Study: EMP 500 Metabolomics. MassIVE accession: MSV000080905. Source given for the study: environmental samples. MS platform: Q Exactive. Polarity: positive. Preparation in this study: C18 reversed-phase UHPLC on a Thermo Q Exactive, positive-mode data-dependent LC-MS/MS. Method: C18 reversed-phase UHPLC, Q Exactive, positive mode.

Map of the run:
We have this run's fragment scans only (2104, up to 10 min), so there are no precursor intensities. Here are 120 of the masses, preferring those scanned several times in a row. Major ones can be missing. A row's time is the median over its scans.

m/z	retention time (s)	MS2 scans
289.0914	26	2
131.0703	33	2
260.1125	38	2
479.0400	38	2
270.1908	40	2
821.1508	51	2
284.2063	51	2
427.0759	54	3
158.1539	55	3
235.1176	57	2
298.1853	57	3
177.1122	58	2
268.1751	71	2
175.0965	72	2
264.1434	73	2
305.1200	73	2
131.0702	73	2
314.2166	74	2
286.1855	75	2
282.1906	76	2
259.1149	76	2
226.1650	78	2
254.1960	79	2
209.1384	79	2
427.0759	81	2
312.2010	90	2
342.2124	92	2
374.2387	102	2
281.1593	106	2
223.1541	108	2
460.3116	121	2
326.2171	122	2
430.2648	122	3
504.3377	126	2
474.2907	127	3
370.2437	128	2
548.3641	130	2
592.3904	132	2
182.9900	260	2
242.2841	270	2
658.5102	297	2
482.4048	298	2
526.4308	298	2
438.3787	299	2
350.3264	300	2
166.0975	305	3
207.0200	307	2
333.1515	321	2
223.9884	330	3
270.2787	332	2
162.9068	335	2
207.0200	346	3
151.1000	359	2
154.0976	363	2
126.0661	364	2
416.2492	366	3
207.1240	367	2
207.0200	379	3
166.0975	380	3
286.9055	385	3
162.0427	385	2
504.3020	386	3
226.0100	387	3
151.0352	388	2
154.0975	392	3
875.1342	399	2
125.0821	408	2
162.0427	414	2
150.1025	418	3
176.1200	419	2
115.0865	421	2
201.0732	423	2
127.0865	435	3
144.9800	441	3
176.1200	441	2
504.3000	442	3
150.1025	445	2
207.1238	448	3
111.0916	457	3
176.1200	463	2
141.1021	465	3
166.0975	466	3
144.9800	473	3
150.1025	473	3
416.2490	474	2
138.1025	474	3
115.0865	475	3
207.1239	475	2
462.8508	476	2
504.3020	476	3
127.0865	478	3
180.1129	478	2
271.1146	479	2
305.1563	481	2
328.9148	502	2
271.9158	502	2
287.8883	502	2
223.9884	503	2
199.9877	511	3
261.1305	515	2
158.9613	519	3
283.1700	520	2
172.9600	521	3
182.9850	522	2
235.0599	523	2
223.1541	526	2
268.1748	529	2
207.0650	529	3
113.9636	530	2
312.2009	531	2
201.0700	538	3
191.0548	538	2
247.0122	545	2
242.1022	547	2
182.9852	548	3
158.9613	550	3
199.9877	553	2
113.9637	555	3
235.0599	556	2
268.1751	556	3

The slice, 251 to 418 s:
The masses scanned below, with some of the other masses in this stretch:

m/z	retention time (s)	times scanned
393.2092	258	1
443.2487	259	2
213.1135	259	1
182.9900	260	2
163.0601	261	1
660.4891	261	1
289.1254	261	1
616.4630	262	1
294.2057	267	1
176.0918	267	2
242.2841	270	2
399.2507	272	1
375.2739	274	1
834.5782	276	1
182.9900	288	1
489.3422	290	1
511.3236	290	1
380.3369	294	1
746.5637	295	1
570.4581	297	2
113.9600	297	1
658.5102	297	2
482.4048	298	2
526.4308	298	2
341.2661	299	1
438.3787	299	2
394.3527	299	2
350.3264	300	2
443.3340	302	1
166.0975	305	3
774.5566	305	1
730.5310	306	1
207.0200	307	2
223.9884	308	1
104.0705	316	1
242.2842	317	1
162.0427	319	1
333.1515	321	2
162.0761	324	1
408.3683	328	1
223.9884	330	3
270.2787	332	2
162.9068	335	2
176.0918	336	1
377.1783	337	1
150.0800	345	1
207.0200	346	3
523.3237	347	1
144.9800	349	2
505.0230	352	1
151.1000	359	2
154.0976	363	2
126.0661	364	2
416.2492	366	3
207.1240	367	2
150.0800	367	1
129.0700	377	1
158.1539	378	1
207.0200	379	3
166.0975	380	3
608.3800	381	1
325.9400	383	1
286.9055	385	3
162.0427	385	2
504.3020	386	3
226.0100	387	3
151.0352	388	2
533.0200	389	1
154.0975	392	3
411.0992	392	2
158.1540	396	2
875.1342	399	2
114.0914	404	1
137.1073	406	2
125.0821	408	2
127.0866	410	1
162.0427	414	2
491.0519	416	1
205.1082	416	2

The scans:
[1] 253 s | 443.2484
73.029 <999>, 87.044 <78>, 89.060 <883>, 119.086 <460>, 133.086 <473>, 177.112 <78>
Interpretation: Ion C19H39O11+, likely [M+H]+ of C19H38O11; structure open.
Structure candidates for C19H38O11 [M+H]+, most likely first:
  O=COCCOCCOCCOCCOCCOCCOCCOCCOCCO (in silico) (0.17)
  O=C(O)CCOCCOCCOCCOCCOCCOCCOCCOCCO (0.05)
  other (0.78)
Fragment ions:
  73.029 C3H5O2+
  87.044 C4H7O2+
  89.060 C4H9O2+
  119.086 C9H11+
  177.112 C8H17O4+

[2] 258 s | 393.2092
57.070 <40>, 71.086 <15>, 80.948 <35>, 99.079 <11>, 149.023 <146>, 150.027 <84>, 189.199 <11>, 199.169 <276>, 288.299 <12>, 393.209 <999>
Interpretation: Fragments with one fitting formula: 71.086 C5H11+, 57.070 C4H9+.

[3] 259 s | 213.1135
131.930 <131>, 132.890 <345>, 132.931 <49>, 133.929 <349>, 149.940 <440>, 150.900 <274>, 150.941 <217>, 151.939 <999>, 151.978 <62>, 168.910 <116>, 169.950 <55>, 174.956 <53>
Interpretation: Likely inorganic or metal-containing ion.

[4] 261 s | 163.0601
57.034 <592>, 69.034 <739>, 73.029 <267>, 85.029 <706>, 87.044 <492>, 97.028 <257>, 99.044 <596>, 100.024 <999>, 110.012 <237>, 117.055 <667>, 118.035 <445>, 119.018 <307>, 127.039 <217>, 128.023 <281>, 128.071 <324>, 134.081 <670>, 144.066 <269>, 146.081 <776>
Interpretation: Ion formula probably C6H11O5+.

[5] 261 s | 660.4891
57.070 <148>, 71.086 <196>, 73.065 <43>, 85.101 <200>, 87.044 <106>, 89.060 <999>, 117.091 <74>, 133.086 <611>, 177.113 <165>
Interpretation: [M+NH4]+ of C32H66O12; a weak lead is CCCCCCCCCCOCCOCCOCCOCCOCCOCCOCCOCCOCCOCCOCCO or something close to it. Likely class: Organooxygen compounds.
Fragment ions:
  57.070 C4H9+
  71.086 C5H11+
  73.065 C4H9O+
  85.101 C6H13+
  87.044 C4H7O2+
  89.060 C4H9O2+
  117.091 C6H13O2+
  177.113 C8H17O4+

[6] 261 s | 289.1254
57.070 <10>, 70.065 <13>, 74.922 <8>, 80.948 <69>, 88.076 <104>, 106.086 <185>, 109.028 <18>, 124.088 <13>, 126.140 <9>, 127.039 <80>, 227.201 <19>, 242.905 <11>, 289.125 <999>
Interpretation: The ion is C11H22NaO7+. This ion alone may not settle the call.

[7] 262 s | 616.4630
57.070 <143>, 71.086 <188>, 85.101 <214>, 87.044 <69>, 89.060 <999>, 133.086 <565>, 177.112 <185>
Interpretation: Ion C30H66NO11+, likely [M+NH4]+ of C30H62O11; structure open. Likely class: Organooxygen compounds.
Structure candidates for C30H62O11 [M+NH4]+, most likely first:
  CCCCCCCCCCOCCOCCOCCOCCOCCOCCOCCOCCOCCOCCO (0.46)
  other (0.54)
Fragment ions:
  57.070 C4H9+
  71.086 C5H11+
  85.101 C6H13+
  87.044 C4H7O2+
  89.060 C4H9O2+
  177.112 C8H17O4+

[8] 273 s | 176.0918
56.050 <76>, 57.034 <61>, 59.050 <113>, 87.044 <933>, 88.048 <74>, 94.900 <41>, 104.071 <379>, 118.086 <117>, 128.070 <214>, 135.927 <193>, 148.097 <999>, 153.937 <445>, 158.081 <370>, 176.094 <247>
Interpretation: The ion is C7H14NO4+.
Fragment ions:
  56.050 C3H6N+
  57.034 C3H5O+
  59.050 C3H7O+
  87.044 C4H7O2+ (loss of C3H7NO2)
  104.071 C4H10NO2+ (loss of C3H4O2)
  118.086 C5H12NO2+ (loss of C2H2O2)
  128.070 C6H10NO2+ (loss of CH4O2)
  148.097 C6H14NO3+ (loss of CO)
  158.081 C7H12NO3+ (loss of H2O)

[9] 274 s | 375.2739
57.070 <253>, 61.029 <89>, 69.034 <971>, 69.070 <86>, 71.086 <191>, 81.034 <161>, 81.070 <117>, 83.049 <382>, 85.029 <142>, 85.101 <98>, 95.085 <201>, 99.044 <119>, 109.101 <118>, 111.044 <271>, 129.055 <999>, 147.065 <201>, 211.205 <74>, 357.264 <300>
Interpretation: The ion is C20H39O6+. Likely class: Fatty Acyls.
Fragment ions:
  57.070 C4H9+
  61.029 C2H5O2+
  69.034 C4H5O+
  69.070 C5H9+
  71.086 C5H11+
  81.034 C5H5O+
  81.070 C6H9+
  83.049 C5H7O+
  85.029 C4H5O2+
  85.101 C6H13+
  95.085 C7H11+
  99.044 C5H7O2+
  109.101 C8H13+
  111.044 C6H7O2+
  129.055 C6H9O3+
  147.065 C6H11O4+
  211.205 C14H27O+
  357.264 C20H37O5+ (loss of H2O)

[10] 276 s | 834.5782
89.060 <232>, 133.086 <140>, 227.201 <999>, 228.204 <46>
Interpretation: Likely CCCCCCCCCCCC(=O)OCCOCCOCCOCCOCCOCCOCCOCCOCCOCCOCCOCCOCCOCCO or a close isomer (C40H80O16, [M+NH4]+). Likely class: Fatty Acyls.
Fragment ions:
  89.060 C4H9O2+
  227.201 C14H27O2+

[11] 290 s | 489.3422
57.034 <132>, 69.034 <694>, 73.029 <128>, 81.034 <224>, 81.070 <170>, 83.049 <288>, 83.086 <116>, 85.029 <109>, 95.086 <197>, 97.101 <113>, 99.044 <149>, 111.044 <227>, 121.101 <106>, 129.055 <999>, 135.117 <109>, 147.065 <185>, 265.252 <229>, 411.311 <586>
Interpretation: Ion C26H49O8+, likely [M+H]+ of C26H48O8; structure open.
Fragment ions:
  57.034 C3H5O+
  69.034 C4H5O+
  73.029 C3H5O2+
  81.034 C5H5O+
  81.070 C6H9+
  83.049 C5H7O+
  83.086 C6H11+
  85.029 C4H5O2+
  95.086 C7H11+
  97.101 C7H13+
  99.044 C5H7O2+
  111.044 C6H7O2+
  121.101 C9H13+
  129.055 C6H9O3+
  135.117 C10H15+
  147.065 C6H11O4+
  265.252 C18H33O+
  411.311 C24H43O5+ (loss of C2H6O3)

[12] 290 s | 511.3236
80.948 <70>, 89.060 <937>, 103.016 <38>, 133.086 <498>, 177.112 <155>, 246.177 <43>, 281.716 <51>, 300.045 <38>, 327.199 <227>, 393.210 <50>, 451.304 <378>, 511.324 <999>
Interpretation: Comes out with scan 11, and the two masses fit one molecule, C26H48O8, as [M+H]+ there and [M+Na]+ here. The ion is then C26H48NaO8+.
Fragment ions:
  89.060 C4H9O2+
  103.016 C5H4NaO+
  177.112 C8H17O4+
  451.304 C24H44NaO6+ (loss of C2H4O2)
  511.324 precursor

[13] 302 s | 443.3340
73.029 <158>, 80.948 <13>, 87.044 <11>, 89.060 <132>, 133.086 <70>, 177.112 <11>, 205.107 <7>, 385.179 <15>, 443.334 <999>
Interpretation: Ion C23H48NaO6+, likely [M+Na]+ of C23H48O6; structure open. This ion alone may not settle the call.
Fragment ions:
  73.029 C3H5O2+
  87.044 C4H7O2+
  205.107 C9H17O5+
  443.334 precursor

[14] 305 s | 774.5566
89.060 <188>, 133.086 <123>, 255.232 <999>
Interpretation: Likely CCCCCCCCCCCCCC(=O)OCCOCCOCCOCCOCCOCCOCCOCCOCCOCCOCCOCCO or a close isomer (C38H76O14, [M+NH4]+).
Fragment ions:
  89.060 C4H9O2+
  255.232 C16H31O2+

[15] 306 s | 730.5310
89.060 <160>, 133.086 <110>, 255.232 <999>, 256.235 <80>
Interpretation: Likely CCCCCCCCCCCCCC(=O)OCCOCCOCCOCCOCCOCCOCCOCCOCCOCCOCCO or a close isomer (C36H72O13, [M+NH4]+). Likely class: Fatty Acyls.
Fragment ions:
  89.060 C4H9O2+
  255.232 C16H31O2+

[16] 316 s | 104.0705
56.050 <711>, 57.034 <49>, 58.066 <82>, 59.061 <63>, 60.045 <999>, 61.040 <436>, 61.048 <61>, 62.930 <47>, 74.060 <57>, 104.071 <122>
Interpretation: Ion C4H10NO2+, likely [M+H]+ of C4H9NO2; structure open.
Fragment ions:
  56.050 C3H6N+ (loss of CH4O2)
  57.034 C3H5O+ (loss of CH5NO)
  58.066 C3H8N+ (loss of CH2O2)
  60.045 C2H6NO+ (loss of C2H4O)
  74.060 C3H8NO+ (loss of CH2O)
  104.071 precursor

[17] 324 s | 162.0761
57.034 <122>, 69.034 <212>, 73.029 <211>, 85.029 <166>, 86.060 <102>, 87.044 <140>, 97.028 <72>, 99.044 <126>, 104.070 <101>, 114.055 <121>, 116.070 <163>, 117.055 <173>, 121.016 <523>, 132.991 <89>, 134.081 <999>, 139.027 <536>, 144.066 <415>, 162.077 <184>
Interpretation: The ion is C6H12NO4+.
Fragment ions:
  57.034 C3H5O+
  69.034 C4H5O+ (loss of C2H7NO3)
  73.029 C3H5O2+ (loss of C3H7NO2)
  85.029 C4H5O2+ (loss of C2H7NO2)
  86.060 C4H8NO+ (loss of C2H4O3)
  87.044 C4H7O2+ (loss of C2H5NO2)
  97.028 C5H5O2+
  99.044 C5H7O2+ (loss of CH5NO2)
  104.070 C4H10NO2+ (loss of C2H2O2)
  114.055 C5H8NO2+ (loss of CH4O2)
  116.070 C5H10NO2+ (loss of CH2O2)
  117.055 C5H9O3+ (loss of CH3NO)
  134.081 C5H12NO3+ (loss of CO)
  144.066 C6H10NO3+ (loss of H2O)
  162.077 precursor

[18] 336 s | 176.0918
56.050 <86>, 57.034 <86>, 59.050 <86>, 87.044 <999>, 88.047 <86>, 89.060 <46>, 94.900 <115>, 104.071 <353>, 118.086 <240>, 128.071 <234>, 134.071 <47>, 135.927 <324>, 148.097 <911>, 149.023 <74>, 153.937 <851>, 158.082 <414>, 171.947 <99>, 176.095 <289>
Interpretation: The ion is C7H14NO4+.
Fragment ions:
  56.050 C3H6N+
  57.034 C3H5O+
  59.050 C3H7O+
  87.044 C4H7O2+ (loss of C3H7NO2)
  89.060 C4H9O2+ (loss of C3H5NO2)
  104.071 C4H10NO2+ (loss of C3H4O2)
  118.086 C5H12NO2+ (loss of C2H2O2)
  128.071 C6H10NO2+ (loss of CH4O2)
  148.097 C6H14NO3+ (loss of CO)
  158.082 C7H12NO3+ (loss of H2O)

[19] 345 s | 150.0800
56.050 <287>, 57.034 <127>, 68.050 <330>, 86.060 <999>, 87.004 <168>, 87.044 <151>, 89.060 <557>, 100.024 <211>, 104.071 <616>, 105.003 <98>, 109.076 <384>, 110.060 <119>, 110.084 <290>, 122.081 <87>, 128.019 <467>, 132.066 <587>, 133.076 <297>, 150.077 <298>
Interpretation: Fragments with one fitting formula: 110.060 C6H8NO+, 109.076 C6H9N2+, 56.050 C3H6N+.

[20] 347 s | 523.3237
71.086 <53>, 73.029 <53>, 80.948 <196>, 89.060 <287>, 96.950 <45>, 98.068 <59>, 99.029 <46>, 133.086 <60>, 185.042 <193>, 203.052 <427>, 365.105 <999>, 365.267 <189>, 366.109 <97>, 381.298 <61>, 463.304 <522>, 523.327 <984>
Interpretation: Ion formula probably C27H48NaO8+.
Fragment ions:
  71.086 C5H11+
  73.029 C3H5O2+
  185.042 C6H10NaO5+
  203.052 C6H12NaO6+
  381.298 C21H42NaO4+
  463.304 C25H44NaO6+ (loss of C2H4O2)
  523.327 precursor

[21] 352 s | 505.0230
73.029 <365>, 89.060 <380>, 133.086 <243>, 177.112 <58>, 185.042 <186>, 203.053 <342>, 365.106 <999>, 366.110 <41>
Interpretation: Fragments with one fitting formula: 89.060 C4H9O2+, 73.029 C3H5O2+.

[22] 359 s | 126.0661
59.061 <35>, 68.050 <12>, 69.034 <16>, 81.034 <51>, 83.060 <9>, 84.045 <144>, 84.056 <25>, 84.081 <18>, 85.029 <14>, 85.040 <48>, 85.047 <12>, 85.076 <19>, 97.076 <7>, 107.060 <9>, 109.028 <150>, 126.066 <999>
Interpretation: The ion is C5H8N3O+.
Fragment ions:
  59.061 C2H7N2+ (loss of C3HNO)
  68.050 C4H6N+ (loss of CH2N2O)
  69.034 C4H5O+ (loss of CH3N3)
  83.060 C4H7N2+ (loss of HNCO)
  84.045 C4H6NO+ (loss of CH2N2)
  84.056 C3H6N3+ (loss of C2H2O)
  85.040 C3H5N2O+ (loss of C2H3N)
  126.066 precursor

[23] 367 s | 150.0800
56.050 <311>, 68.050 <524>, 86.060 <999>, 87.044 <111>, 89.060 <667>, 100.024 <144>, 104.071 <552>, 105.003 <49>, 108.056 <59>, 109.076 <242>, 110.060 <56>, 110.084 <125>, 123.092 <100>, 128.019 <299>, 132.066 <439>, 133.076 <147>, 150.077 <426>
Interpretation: Fragments with one fitting formula: 110.060 C6H8NO+, 109.076 C6H9N2+, 56.050 C3H6N+.

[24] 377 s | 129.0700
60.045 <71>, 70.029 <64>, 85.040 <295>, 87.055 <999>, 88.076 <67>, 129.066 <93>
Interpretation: Unassigned.

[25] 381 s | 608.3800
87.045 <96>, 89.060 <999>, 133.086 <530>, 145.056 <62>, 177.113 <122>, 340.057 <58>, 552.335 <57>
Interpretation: Fragments with one fitting formula: 89.060 C4H9O2+, 87.045 C4H7O2+.

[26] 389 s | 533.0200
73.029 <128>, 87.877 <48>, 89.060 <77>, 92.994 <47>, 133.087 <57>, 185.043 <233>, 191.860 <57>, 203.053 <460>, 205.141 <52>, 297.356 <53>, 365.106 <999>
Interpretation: Fragments with one fitting formula: 89.060 C4H9O2+, 73.029 C3H5O2+.

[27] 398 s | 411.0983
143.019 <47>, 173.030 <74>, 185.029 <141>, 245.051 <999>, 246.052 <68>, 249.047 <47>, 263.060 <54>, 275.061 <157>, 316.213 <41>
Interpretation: Candidate ion formulas, none certain: C19H18F3N2O3S+, score 0.46.

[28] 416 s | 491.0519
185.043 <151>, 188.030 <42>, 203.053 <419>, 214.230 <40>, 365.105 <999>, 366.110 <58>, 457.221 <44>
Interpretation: Candidate ion formulas, none certain: C14H22N4NaO8P2S+, score 0.28.

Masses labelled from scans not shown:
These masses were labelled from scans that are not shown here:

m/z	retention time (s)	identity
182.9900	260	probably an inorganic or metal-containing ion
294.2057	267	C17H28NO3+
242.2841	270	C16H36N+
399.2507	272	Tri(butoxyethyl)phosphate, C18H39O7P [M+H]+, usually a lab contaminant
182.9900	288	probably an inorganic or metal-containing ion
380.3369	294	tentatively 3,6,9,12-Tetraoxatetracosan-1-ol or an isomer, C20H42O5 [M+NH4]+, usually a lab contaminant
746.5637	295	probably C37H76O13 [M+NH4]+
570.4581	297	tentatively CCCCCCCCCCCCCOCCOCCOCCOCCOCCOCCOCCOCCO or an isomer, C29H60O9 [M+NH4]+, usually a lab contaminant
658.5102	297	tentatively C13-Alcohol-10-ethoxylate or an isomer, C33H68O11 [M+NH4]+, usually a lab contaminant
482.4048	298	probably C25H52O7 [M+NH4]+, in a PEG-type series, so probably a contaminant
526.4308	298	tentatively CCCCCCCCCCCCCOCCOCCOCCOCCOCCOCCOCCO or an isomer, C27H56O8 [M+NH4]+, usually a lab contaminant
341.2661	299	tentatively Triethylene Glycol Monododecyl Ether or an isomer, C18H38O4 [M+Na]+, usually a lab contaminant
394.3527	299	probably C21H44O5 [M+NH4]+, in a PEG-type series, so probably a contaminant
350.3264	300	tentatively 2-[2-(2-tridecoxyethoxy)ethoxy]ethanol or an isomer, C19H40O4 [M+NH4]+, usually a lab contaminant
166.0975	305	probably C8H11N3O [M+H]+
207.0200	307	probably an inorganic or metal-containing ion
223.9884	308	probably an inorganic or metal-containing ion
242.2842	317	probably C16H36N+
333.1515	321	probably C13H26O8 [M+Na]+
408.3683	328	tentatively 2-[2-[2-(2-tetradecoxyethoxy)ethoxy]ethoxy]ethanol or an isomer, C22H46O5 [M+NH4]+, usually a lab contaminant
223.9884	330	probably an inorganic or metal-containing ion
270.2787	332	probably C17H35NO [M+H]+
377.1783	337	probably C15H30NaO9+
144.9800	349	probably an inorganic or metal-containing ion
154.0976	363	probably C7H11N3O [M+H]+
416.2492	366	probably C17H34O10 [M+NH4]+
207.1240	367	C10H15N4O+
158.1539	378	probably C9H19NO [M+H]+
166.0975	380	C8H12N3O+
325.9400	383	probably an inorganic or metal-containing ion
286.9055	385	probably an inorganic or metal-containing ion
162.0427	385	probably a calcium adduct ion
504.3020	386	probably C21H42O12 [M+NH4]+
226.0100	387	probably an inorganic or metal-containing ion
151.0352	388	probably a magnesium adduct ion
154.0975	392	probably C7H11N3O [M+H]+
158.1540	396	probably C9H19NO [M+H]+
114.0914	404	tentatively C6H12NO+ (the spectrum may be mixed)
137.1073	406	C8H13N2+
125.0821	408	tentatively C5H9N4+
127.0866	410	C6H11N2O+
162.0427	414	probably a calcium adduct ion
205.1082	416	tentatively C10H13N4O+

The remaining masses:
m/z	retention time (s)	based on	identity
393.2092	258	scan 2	no label
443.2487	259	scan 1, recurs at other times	probably C19H38O11 [M+H]+ (perhaps background, or a peak's tail)
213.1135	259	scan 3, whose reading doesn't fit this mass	no label
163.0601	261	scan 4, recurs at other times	tentatively C6H11O5+ (perhaps background, or a peak's tail)
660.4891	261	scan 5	tentatively CCCCCCCCCCOCCOCCOCCOCCOCCOCCOCCOCCOCCOCCOCCO or an isomer, C32H66O12 [M+NH4]+, usually a lab contaminant
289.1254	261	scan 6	probably C11H22NaO7+
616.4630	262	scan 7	probably C30H62O11 [M+NH4]+
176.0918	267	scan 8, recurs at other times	C7H14NO4+ (perhaps background, or a peak's tail)
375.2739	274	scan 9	C20H39O6+
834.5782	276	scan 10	likely CCCCCCCCCCCC(=O)OCCOCCOCCOCCOCCOCCOCCOCCOCCOCCOCCOCCOCCOCCO or an isomer, C40H80O16 [M+NH4]+, usually a lab contaminant
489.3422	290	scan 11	probably C26H48O8 [M+H]+
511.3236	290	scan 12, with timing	probably [M+Na]+ of the molecule that gives 489.3422 (C26H48O8)
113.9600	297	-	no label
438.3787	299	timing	probably [M+NH4]+ of the molecule that gives 443.3340 (C23H48O6)
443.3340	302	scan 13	probably C23H48O6 [M+Na]+
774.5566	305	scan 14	likely CCCCCCCCCCCCCC(=O)OCCOCCOCCOCCOCCOCCOCCOCCOCCOCCOCCOCCO or an isomer, C38H76O14 [M+NH4]+, usually a lab contaminant
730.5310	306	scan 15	likely CCCCCCCCCCCCCC(=O)OCCOCCOCCOCCOCCOCCOCCOCCOCCOCCOCCO or an isomer, C36H72O13 [M+NH4]+, usually a lab contaminant
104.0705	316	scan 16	probably C4H9NO2 [M+H]+
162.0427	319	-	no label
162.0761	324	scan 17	C6H12NO4+
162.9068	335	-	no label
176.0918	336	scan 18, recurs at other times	C7H14NO4+ (perhaps background, or a peak's tail)
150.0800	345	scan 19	no label
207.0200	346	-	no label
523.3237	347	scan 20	tentatively C27H48NaO8+
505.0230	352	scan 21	no label
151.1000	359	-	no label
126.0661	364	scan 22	C5H8N3O+
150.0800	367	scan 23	no label
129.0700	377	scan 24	no label
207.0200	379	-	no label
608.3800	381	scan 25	no label
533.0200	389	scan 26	no label
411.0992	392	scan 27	no label
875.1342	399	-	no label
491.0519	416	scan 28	no label

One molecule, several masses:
- At 290 s, 2 masses probably come from one molecule, C26H48O8: 489.3422 [M+H]+ and 511.3236 [M+Na]+.
- At 302 s, 2 masses probably come from one molecule, C23H48O6: 443.3340 [M+Na]+ and 438.3787 [M+NH4]+.